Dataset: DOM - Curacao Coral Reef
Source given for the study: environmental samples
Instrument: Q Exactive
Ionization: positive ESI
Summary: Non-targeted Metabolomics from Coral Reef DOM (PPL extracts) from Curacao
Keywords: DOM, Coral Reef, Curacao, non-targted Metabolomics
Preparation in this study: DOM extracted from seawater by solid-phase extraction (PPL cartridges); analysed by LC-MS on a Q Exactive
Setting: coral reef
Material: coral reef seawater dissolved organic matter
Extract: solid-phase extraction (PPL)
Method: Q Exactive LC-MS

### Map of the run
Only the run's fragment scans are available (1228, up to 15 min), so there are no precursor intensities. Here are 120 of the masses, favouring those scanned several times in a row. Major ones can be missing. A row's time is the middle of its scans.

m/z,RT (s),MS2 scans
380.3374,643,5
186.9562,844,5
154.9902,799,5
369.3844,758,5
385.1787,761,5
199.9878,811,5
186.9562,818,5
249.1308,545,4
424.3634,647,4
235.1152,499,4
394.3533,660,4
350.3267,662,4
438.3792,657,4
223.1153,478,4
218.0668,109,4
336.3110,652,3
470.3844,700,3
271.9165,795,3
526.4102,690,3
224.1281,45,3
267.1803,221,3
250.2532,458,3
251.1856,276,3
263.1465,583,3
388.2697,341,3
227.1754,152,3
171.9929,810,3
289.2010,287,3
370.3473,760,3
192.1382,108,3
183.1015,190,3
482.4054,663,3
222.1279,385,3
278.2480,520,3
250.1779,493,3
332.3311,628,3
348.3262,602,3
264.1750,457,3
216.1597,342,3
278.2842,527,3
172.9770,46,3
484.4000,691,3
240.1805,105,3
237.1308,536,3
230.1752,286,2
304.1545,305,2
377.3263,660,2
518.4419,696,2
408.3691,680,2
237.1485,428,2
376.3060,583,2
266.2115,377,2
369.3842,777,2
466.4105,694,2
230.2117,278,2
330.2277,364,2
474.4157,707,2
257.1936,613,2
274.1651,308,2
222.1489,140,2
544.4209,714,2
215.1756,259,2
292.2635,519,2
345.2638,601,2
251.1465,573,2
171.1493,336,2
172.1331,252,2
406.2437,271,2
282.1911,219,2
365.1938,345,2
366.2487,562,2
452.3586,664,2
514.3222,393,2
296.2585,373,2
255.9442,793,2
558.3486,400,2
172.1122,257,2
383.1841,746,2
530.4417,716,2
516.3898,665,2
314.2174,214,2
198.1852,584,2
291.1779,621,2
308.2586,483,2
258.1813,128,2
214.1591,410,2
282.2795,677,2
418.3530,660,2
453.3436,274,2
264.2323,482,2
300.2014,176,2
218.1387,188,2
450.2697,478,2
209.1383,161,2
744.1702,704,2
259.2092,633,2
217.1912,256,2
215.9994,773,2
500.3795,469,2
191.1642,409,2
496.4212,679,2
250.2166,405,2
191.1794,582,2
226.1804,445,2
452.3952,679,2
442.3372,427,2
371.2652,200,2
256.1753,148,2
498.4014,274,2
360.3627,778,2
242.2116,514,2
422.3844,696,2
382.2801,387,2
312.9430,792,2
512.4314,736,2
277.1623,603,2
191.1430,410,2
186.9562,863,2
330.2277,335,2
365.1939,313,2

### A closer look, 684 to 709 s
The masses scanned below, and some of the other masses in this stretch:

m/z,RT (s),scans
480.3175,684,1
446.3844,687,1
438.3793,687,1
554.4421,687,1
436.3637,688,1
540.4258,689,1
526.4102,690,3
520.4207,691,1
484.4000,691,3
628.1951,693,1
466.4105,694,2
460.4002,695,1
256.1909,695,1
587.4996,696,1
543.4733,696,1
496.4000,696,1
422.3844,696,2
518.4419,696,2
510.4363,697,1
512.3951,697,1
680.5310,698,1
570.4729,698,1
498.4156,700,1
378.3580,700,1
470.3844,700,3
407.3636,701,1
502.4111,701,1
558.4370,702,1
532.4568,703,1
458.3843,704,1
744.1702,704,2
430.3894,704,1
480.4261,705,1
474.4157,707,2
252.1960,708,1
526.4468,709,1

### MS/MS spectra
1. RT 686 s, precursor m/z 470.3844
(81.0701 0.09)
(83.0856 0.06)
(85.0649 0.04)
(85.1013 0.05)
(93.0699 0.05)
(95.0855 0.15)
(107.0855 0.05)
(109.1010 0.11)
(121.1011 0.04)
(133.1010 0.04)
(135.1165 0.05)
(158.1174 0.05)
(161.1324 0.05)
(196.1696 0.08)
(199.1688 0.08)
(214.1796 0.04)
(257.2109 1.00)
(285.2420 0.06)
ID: Ion formula probably C27H52NO5+.
Assigned peaks: m/z 81.0701 C6H9+; m/z 83.0856 C6H11+; m/z 85.0649 C5H9O+; m/z 85.1013 C6H13+; m/z 93.0699 C7H9+; m/z 95.0855 C7H11+; m/z 107.0855 C8H11+; m/z 109.1010 C8H13+; m/z 121.1011 C9H13+; m/z 133.1010 C10H13+; m/z 135.1165 C10H15+; m/z 158.1174 C8H16NO2+; m/z 161.1324 C12H17+; m/z 196.1696 C12H22NO+; m/z 199.1688 C12H23O2+; m/z 214.1796 C12H24NO2+; m/z 257.2109 C15H29O3+; m/z 285.2420 C17H33O3+ (loss of C10H19NO2)

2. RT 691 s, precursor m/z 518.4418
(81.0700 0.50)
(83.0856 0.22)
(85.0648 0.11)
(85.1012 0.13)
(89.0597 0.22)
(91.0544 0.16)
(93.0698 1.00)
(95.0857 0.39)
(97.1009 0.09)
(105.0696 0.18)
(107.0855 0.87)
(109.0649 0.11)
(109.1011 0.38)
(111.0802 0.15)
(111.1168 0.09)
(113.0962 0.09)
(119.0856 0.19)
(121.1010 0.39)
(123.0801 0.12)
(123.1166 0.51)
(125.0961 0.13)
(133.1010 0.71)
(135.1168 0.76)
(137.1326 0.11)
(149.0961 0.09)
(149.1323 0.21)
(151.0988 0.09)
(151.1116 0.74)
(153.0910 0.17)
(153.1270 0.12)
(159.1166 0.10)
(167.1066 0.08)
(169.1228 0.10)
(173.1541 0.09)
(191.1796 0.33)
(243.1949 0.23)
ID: Ion formula C29H60NO6+; adduct and structure open. Another ion of the same compound would help confirm this.
Assigned peaks: m/z 81.0700 C6H9+; m/z 83.0856 C6H11+; m/z 85.0648 C5H9O+; m/z 85.1012 C6H13+; m/z 91.0544 C7H7+; m/z 93.0698 C7H9+; m/z 95.0857 C7H11+; m/z 97.1009 C7H13+; m/z 105.0696 C8H9+; m/z 107.0855 C8H11+; m/z 109.0649 C7H9O+; m/z 109.1011 C8H13+; m/z 111.0802 C7H11O+; m/z 111.1168 C8H15+; m/z 113.0962 C7H13O+; m/z 119.0856 C9H11+; m/z 121.1010 C9H13+; m/z 123.0801 C8H11O+; m/z 123.1166 C9H15+; m/z 125.0961 C8H13O+; m/z 133.1010 C10H13+; m/z 135.1168 C10H15+; m/z 137.1326 C10H17+; m/z 149.0961 C10H13O+; m/z 149.1323 C11H17+; m/z 151.1116 C10H15O+; m/z 153.0910 C9H13O2+; m/z 153.1270 C10H17O+; m/z 159.1166 C12H15+; m/z 167.1066 C10H15O2+; m/z 169.1228 C10H17O2+; m/z 173.1541 C10H21O2+; m/z 191.1796 C14H23+; m/z 243.1949 C14H27O3+

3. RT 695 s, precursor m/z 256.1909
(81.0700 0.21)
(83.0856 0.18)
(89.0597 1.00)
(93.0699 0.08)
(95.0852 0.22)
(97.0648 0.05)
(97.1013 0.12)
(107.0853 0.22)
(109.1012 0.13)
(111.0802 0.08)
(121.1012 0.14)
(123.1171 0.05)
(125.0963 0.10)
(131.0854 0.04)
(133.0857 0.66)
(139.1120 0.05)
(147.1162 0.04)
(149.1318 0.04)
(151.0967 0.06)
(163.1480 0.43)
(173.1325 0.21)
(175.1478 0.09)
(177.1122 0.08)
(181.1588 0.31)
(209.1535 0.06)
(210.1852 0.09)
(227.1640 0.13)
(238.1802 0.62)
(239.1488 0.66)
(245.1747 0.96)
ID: Ion formula C14H26NO3+; adduct and structure open.
Assigned peaks: m/z 81.0700 C6H9+ (loss of C8H17NO3); m/z 83.0856 C6H11+ (loss of C8H15NO3); m/z 93.0699 C7H9+ (loss of C7H17NO3); m/z 95.0852 C7H11+ (loss of C7H15NO3); m/z 97.0648 C6H9O+ (loss of C8H17NO2); m/z 97.1013 C7H13+ (loss of C7H13NO3); m/z 107.0853 C8H11+ (loss of C6H15NO3); m/z 109.1012 C8H13+ (loss of C6H13NO3); m/z 111.0802 C7H11O+ (loss of C7H15NO2); m/z 121.1012 C9H13+ (loss of C5H13NO3); m/z 123.1171 C9H15+ (loss of C5H11NO3); m/z 125.0963 C8H13O+ (loss of C6H13NO2); m/z 131.0854 C10H11+; m/z 139.1120 C9H15O+ (loss of C5H11NO2); m/z 147.1162 C11H15+; m/z 149.1318 C11H17+ (loss of C3H9NO3); m/z 163.1480 C12H19+ (loss of C2H7NO3); m/z 173.1325 C13H17+; m/z 175.1478 C13H19+; m/z 181.1588 C12H21O+ (loss of C2H5NO2); m/z 209.1535 C13H21O2+ (loss of CH5NO); m/z 210.1852 C13H24NO+ (loss of CH2O2); m/z 227.1640 C13H23O3+ (loss of CH3N); m/z 238.1802 C14H24NO2+ (loss of H2O)

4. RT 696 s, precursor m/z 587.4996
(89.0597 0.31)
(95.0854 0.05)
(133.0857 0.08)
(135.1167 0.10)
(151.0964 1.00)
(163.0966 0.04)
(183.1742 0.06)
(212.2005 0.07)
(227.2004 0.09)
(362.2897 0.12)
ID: Ranked ion formulas (unconfirmed): C33H67N2O6+, score 0.81. Top candidate: [M+NH4]+ of C33H63NO6. If C33H67N2O6+: assigned product ions: 362.2897 C19H40NO5+, 227.2004 C14H27O2+, 212.2005 C13H26NO+, 183.1742 C12H23O+, 163.0966 C7H15O4+, 151.0964 C6H15O4+, 135.1167 C10H15+, 95.0854 C7H11+. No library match.

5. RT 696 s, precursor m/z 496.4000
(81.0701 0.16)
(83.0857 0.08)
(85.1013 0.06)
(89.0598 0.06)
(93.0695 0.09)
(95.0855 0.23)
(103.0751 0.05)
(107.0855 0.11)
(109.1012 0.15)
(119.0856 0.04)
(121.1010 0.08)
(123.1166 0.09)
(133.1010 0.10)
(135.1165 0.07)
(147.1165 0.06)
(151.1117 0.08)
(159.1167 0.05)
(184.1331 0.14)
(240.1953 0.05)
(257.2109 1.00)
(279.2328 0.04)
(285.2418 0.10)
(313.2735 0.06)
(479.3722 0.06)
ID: Ion formula C29H54NO5+; adduct and structure open.
Assigned peaks: m/z 81.0701 C6H9+; m/z 83.0857 C6H11+; m/z 85.1013 C6H13+; m/z 93.0695 C7H9+; m/z 95.0855 C7H11+; m/z 103.0751 C5H11O2+; m/z 107.0855 C8H11+; m/z 109.1012 C8H13+; m/z 119.0856 C9H11+; m/z 121.1010 C9H13+; m/z 123.1166 C9H15+; m/z 133.1010 C10H13+; m/z 135.1165 C10H15+; m/z 147.1165 C11H15+; m/z 151.1117 C10H15O+; m/z 159.1167 C12H15+; m/z 184.1331 C10H18NO2+; m/z 240.1953 C14H26NO2+; m/z 257.2109 C15H29O3+; m/z 285.2418 C17H33O3+; m/z 313.2735 C19H37O3+ (loss of C10H17NO2); m/z 479.3722 C29H51O5+ (loss of NH3)

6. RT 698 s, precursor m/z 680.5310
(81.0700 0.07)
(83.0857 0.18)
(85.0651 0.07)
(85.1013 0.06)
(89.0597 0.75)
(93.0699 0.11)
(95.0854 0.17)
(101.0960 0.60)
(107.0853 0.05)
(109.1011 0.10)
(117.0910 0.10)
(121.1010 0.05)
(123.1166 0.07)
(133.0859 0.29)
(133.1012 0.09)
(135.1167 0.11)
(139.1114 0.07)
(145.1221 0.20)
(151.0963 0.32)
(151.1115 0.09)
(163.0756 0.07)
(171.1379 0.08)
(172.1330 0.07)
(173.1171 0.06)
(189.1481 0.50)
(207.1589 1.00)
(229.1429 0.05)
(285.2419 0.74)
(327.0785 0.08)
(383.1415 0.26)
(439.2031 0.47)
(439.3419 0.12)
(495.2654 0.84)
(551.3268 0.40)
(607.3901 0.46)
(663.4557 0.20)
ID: Low-mass fragments fit 173.1171 C9H17O3+, 172.1330 C9H18NO2+, 171.1379 C10H19O2+, 151.1115 C10H15O+, 151.0963 C6H15O4+, 145.1221 C8H17O2+, 139.1114 C9H15O+, 135.1167 C10H15+, 133.1012 C10H13+, 133.0859 C6H13O3+, 123.1166 C9H15+, 121.1010 C9H13+, 117.0910 C6H13O2+, 109.1011 C8H13+, 107.0853 C8H11+, 101.0960 C6H13O+, 95.0854 C7H11+, 93.0699 C7H9+, 89.0597 C4H9O2+, 85.1013 C6H13+, 85.0651 C5H9O+, 83.0857 C6H11+, 81.0700 C6H9+. Often a marker: 133.0859 (polyethylene glycol unit), 89.0597 (polyethylene glycol unit); isomers are possible. Formula: undetermined. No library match.

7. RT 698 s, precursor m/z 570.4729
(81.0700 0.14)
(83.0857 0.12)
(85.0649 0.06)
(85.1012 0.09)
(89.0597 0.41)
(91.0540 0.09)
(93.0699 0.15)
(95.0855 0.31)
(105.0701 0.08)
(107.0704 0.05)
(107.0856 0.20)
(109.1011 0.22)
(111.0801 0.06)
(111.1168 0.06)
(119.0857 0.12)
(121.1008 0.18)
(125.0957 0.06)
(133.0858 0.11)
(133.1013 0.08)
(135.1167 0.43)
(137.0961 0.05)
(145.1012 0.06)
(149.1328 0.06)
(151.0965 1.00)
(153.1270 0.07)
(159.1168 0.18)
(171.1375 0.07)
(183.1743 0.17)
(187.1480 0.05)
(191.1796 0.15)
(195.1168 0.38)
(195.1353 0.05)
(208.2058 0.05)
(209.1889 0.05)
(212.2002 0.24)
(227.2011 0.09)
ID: Ion formula probably C33H64NO6+.
Assigned peaks: m/z 81.0700 C6H9+; m/z 83.0857 C6H11+; m/z 85.0649 C5H9O+; m/z 85.1012 C6H13+; m/z 91.0540 C7H7+; m/z 93.0699 C7H9+; m/z 95.0855 C7H11+; m/z 105.0701 C8H9+; m/z 107.0704 C4H11O3+; m/z 107.0856 C8H11+; m/z 109.1011 C8H13+; m/z 111.0801 C7H11O+; m/z 111.1168 C8H15+; m/z 119.0857 C9H11+; m/z 121.1008 C9H13+; m/z 125.0957 C8H13O+; m/z 133.1013 C10H13+; m/z 135.1167 C10H15+; m/z 137.0961 C9H13O+; m/z 145.1012 C11H13+; m/z 149.1328 C11H17+; m/z 151.0965 C6H15O4+; m/z 153.1270 C10H17O+; m/z 159.1168 C12H15+; m/z 171.1375 C10H19O2+; m/z 183.1743 C12H23O+; m/z 187.1480 C14H19+; m/z 191.1796 C14H23+; m/z 195.1168 C15H15+; m/z 208.2058 C14H26N+; m/z 212.2002 C13H26NO+; m/z 227.2011 C14H27O2+

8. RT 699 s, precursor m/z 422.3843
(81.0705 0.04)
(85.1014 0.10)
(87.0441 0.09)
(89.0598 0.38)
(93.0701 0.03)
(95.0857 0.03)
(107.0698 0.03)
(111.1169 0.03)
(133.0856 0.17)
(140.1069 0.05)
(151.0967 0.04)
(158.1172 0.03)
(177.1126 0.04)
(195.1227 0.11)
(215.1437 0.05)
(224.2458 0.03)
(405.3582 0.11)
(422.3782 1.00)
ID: Losses from the precursor: NH3 to 405.3582. Low-mass fragments fit 158.1172 C8H16NO2+, 151.0967 C6H15O4+, 140.1069 C8H14NO+, 133.0856 C6H13O3+, 111.1169 C8H15+, 107.0698 C4H11O3+, 95.0857 C7H11+, 93.0701 C7H9+, 89.0598 C4H9O2+, 87.0441 C4H7O2+, 85.1014 C6H13+. Often a marker: 133.0856 (polyethylene glycol unit), 89.0598 (polyethylene glycol unit); isomers are possible. Formula: undetermined. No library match.

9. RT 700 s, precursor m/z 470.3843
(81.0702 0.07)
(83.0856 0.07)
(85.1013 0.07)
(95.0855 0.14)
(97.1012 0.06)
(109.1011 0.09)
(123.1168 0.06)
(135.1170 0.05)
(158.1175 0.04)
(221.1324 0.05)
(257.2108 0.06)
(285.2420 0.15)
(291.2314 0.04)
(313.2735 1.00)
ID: Ion formula probably C27H52NO5+.
Assigned peaks: m/z 81.0702 C6H9+; m/z 83.0856 C6H11+; m/z 85.1013 C6H13+; m/z 95.0855 C7H11+; m/z 97.1012 C7H13+; m/z 109.1011 C8H13+; m/z 123.1168 C9H15+; m/z 135.1170 C10H15+; m/z 158.1175 C8H16NO2+; m/z 221.1324 C17H17+; m/z 257.2108 C15H29O3+; m/z 285.2420 C17H33O3+ (loss of C10H19NO2); m/z 313.2735 C19H37O3+ (loss of C8H15NO2)

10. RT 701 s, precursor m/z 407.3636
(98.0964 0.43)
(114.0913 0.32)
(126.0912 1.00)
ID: Ion formula C25H47N2O2+; adduct and structure open.
Assigned peaks: m/z 98.0964 C6H12N+; m/z 114.0913 C6H12NO+; m/z 126.0912 C7H12NO+

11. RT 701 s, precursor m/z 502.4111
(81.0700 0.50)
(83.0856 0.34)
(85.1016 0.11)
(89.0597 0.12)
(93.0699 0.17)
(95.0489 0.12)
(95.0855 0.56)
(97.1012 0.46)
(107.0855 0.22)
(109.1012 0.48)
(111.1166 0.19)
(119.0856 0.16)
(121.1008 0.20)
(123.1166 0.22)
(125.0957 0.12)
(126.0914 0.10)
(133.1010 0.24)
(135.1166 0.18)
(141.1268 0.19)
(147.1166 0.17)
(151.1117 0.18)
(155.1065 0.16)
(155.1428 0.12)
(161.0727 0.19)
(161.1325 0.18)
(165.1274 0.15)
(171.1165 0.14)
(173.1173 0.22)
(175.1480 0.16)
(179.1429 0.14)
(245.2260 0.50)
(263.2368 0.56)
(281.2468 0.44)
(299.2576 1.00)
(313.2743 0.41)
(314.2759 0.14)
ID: Ion C28H56NO6+, likely [M+NH4]+ of C28H52O6; structure open.
Assigned peaks: m/z 81.0700 C6H9+; m/z 83.0856 C6H11+; m/z 85.1016 C6H13+; m/z 93.0699 C7H9+; m/z 95.0489 C6H7O+; m/z 95.0855 C7H11+; m/z 97.1012 C7H13+; m/z 107.0855 C8H11+; m/z 109.1012 C8H13+; m/z 111.1166 C8H15+; m/z 119.0856 C9H11+; m/z 121.1008 C9H13+; m/z 123.1166 C9H15+; m/z 125.0957 C8H13O+; m/z 133.1010 C10H13+; m/z 135.1166 C10H15+; m/z 141.1268 C9H17O+; m/z 147.1166 C11H15+; m/z 151.1117 C10H15O+; m/z 155.1065 C9H15O2+; m/z 155.1428 C10H19O+; m/z 161.1325 C12H17+; m/z 165.1274 C11H17O+; m/z 171.1165 C13H15+; m/z 173.1173 C9H17O3+; m/z 175.1480 C13H19+; m/z 179.1429 C12H19O+; m/z 245.2260 C18H29+; m/z 263.2368 C18H31O+; m/z 281.2468 C18H33O2+; m/z 299.2576 C18H35O3+; m/z 313.2743 C19H37O3+ (loss of C9H19NO3)

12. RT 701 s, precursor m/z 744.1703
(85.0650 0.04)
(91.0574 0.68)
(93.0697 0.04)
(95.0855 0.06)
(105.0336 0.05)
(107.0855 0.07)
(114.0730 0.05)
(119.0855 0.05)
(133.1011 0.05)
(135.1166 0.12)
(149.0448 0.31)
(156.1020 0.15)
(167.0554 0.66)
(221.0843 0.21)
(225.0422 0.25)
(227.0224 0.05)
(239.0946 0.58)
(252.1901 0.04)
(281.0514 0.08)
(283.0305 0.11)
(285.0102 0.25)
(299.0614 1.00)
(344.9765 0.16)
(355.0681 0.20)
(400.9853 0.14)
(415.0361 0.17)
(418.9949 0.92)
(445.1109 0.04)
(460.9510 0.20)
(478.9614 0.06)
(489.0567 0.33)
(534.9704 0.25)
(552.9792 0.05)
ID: Likely siloxane background ion.

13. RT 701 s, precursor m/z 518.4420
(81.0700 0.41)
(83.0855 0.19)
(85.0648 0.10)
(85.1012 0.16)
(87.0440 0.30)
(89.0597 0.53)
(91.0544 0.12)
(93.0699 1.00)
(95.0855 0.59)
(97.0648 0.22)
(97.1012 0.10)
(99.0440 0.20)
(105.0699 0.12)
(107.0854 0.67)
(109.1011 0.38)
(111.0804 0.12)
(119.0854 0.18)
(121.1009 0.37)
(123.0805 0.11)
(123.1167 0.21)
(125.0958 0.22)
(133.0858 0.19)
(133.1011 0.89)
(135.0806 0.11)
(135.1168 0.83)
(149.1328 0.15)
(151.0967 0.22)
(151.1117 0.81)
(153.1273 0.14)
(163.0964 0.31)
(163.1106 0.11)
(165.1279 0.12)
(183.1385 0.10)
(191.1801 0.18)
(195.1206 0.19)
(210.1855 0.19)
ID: Ion formula probably C29H60NO6+. Another ion of the same compound would help confirm this.
Assigned peaks: m/z 81.0700 C6H9+; m/z 83.0855 C6H11+; m/z 85.0648 C5H9O+; m/z 85.1012 C6H13+; m/z 87.0440 C4H7O2+; m/z 91.0544 C7H7+; m/z 93.0699 C7H9+; m/z 95.0855 C7H11+; m/z 97.0648 C6H9O+; m/z 97.1012 C7H13+; m/z 99.0440 C5H7O2+; m/z 105.0699 C8H9+; m/z 107.0854 C8H11+; m/z 109.1011 C8H13+; m/z 111.0804 C7H11O+; m/z 119.0854 C9H11+; m/z 121.1009 C9H13+; m/z 123.0805 C8H11O+; m/z 123.1167 C9H15+; m/z 125.0958 C8H13O+; m/z 133.1011 C10H13+; m/z 135.0806 C9H11O+; m/z 135.1168 C10H15+; m/z 149.1328 C11H17+; m/z 151.0967 C6H15O4+; m/z 151.1117 C10H15O+; m/z 153.1273 C10H17O+; m/z 163.0964 C7H15O4+; m/z 165.1279 C11H17O+; m/z 183.1385 C11H19O2+; m/z 191.1801 C14H23+; m/z 210.1855 C13H24NO+

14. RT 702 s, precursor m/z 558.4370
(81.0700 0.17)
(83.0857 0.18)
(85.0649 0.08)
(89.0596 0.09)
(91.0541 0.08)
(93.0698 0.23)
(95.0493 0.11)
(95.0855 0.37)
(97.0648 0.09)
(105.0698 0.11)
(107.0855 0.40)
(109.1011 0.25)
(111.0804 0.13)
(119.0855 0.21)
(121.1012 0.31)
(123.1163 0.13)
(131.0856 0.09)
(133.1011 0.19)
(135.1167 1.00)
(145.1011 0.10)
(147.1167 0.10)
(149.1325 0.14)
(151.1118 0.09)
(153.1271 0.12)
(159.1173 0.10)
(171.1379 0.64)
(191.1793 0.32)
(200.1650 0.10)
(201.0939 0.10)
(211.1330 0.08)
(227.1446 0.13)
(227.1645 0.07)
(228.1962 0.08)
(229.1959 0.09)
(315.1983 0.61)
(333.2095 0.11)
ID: Low-mass fragments fit 171.1379 C10H19O2+, 159.1173 C12H15+, 153.1271 C10H17O+, 151.1118 C10H15O+, 149.1325 C11H17+, 147.1167 C11H15+, 145.1011 C11H13+, 135.1167 C10H15+, 133.1011 C10H13+, 131.0856 C10H11+, 123.1163 C9H15+, 121.1012 C9H13+, 119.0855 C9H11+, 111.0804 C7H11O+, 109.1011 C8H13+, 107.0855 C8H11+, 105.0698 C8H9+, 97.0648 C6H9O+, 95.0855 C7H11+, 95.0493 C6H7O+, 93.0698 C7H9+, 91.0541 C7H7+, 89.0596 C4H9O2+, 85.0649 C5H9O+, 83.0857 C6H11+, 81.0700 C6H9+. Formula: undetermined. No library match.

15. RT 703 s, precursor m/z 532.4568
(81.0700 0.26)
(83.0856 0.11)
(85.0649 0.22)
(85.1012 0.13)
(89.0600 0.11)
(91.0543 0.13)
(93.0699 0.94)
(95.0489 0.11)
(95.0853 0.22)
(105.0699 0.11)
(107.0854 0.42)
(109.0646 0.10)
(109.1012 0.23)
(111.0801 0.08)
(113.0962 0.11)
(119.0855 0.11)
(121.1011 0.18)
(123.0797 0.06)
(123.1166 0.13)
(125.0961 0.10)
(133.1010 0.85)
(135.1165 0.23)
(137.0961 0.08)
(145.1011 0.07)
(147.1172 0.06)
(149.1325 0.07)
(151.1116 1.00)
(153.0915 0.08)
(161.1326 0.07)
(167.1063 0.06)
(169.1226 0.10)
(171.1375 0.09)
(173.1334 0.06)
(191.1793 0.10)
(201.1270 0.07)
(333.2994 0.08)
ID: Ion C30H62NO6+, likely [M+NH4]+ of C30H58O6; structure open.
Assigned peaks: m/z 81.0700 C6H9+; m/z 83.0856 C6H11+; m/z 85.0649 C5H9O+; m/z 85.1012 C6H13+; m/z 91.0543 C7H7+; m/z 93.0699 C7H9+; m/z 95.0489 C6H7O+; m/z 95.0853 C7H11+; m/z 105.0699 C8H9+; m/z 107.0854 C8H11+; m/z 109.0646 C7H9O+; m/z 109.1012 C8H13+; m/z 111.0801 C7H11O+; m/z 113.0962 C7H13O+; m/z 119.0855 C9H11+; m/z 121.1011 C9H13+; m/z 123.0797 C8H11O+; m/z 123.1166 C9H15+; m/z 125.0961 C8H13O+; m/z 133.1010 C10H13+; m/z 135.1165 C10H15+; m/z 137.0961 C9H13O+; m/z 145.1011 C11H13+; m/z 147.1172 C11H15+; m/z 149.1325 C11H17+; m/z 151.1116 C10H15O+; m/z 153.0915 C9H13O2+; m/z 161.1326 C12H17+; m/z 167.1063 C10H15O2+; m/z 169.1226 C10H17O2+; m/z 171.1375 C10H19O2+; m/z 173.1334 C13H17+; m/z 191.1793 C14H23+; m/z 201.1270 C14H17O+; m/z 333.2994 C19H41O4+ (loss of C11H21NO2)

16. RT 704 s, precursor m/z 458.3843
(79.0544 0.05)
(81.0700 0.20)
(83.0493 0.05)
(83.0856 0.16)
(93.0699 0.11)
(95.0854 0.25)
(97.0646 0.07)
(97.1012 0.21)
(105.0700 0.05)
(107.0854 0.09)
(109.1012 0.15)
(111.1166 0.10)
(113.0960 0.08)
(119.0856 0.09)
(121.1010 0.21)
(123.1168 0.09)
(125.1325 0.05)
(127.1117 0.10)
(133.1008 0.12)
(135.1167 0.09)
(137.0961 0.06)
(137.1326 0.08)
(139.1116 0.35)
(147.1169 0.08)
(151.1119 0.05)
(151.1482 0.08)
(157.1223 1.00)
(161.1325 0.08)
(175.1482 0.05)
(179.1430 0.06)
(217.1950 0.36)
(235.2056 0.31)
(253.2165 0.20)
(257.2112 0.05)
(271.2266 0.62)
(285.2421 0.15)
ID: Ion formula C26H52NO5+; adduct and structure open.
Assigned peaks: m/z 79.0544 C6H7+; m/z 81.0700 C6H9+; m/z 83.0493 C5H7O+; m/z 83.0856 C6H11+; m/z 93.0699 C7H9+; m/z 95.0854 C7H11+; m/z 97.0646 C6H9O+; m/z 97.1012 C7H13+; m/z 105.0700 C8H9+; m/z 107.0854 C8H11+; m/z 109.1012 C8H13+; m/z 111.1166 C8H15+; m/z 113.0960 C7H13O+; m/z 119.0856 C9H11+; m/z 121.1010 C9H13+; m/z 123.1168 C9H15+; m/z 125.1325 C9H17+; m/z 127.1117 C8H15O+; m/z 133.1008 C10H13+; m/z 135.1167 C10H15+; m/z 137.0961 C9H13O+; m/z 137.1326 C10H17+; m/z 139.1116 C9H15O+; m/z 147.1169 C11H15+; m/z 151.1119 C10H15O+; m/z 151.1482 C11H19+; m/z 157.1223 C9H17O2+; m/z 161.1325 C12H17+; m/z 175.1482 C13H19+; m/z 179.1430 C12H19O+; m/z 217.1950 C16H25+; m/z 235.2056 C16H27O+; m/z 253.2165 C16H29O2+; m/z 257.2112 C15H29O3+; m/z 271.2266 C16H31O3+ (loss of C10H21NO2); m/z 285.2421 C17H33O3+ (loss of C9H19NO2)

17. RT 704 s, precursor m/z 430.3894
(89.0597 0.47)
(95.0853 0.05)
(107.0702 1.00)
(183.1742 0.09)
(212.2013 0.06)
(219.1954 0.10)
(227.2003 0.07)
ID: Ion formula probably C25H52NO4+.
Assigned peaks: m/z 95.0853 C7H11+; m/z 107.0702 C4H11O3+; m/z 183.1742 C12H23O+; m/z 212.2013 C13H26NO+; m/z 219.1954 C12H27O3+; m/z 227.2003 C14H27O2+

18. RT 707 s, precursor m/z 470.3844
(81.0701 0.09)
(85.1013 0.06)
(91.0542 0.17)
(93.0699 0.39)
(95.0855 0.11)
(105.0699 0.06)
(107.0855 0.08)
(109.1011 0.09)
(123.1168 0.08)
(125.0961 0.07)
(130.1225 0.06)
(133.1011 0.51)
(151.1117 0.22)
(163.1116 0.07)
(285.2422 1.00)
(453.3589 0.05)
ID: Ion formula C27H52NO5+; adduct and structure open. Likely class: Glycerolipids.
Assigned peaks: m/z 81.0701 C6H9+; m/z 85.1013 C6H13+; m/z 91.0542 C7H7+; m/z 93.0699 C7H9+; m/z 95.0855 C7H11+; m/z 105.0699 C8H9+; m/z 107.0855 C8H11+; m/z 109.1011 C8H13+; m/z 123.1168 C9H15+; m/z 125.0961 C8H13O+; m/z 133.1011 C10H13+; m/z 151.1117 C10H15O+; m/z 163.1116 C11H15O+; m/z 285.2422 C17H33O3+ (loss of C10H19NO2)

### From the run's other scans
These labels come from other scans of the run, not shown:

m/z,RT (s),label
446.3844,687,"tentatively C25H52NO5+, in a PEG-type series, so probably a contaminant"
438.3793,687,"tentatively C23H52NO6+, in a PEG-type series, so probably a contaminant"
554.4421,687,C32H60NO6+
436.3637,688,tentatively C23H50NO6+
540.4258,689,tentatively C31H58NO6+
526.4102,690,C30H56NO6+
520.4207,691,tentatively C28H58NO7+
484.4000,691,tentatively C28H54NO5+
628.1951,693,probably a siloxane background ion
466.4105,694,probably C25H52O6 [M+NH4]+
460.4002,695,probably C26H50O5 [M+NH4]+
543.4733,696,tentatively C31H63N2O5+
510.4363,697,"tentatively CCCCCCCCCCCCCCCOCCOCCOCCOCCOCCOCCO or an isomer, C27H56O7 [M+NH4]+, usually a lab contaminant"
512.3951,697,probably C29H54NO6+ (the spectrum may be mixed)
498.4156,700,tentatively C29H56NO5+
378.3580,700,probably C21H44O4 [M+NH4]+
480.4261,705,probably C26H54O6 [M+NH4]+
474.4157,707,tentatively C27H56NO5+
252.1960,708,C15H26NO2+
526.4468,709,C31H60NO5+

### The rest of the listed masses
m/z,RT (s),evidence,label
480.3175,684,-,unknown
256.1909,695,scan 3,C14H26NO3+
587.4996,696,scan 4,unknown
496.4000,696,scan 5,C29H54NO5+
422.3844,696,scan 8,unknown
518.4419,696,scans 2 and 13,probably C29H60NO6+
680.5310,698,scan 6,unknown
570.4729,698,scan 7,tentatively C33H64NO6+
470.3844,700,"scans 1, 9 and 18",tentatively C27H52NO5+
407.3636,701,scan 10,C25H47N2O2+
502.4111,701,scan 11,probably C28H52O6 [M+NH4]+
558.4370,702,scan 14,unknown
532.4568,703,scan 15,probably C30H58O6 [M+NH4]+
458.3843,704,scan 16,C26H52NO5+
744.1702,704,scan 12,probably a siloxane background ion
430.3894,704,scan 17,tentatively C25H52NO4+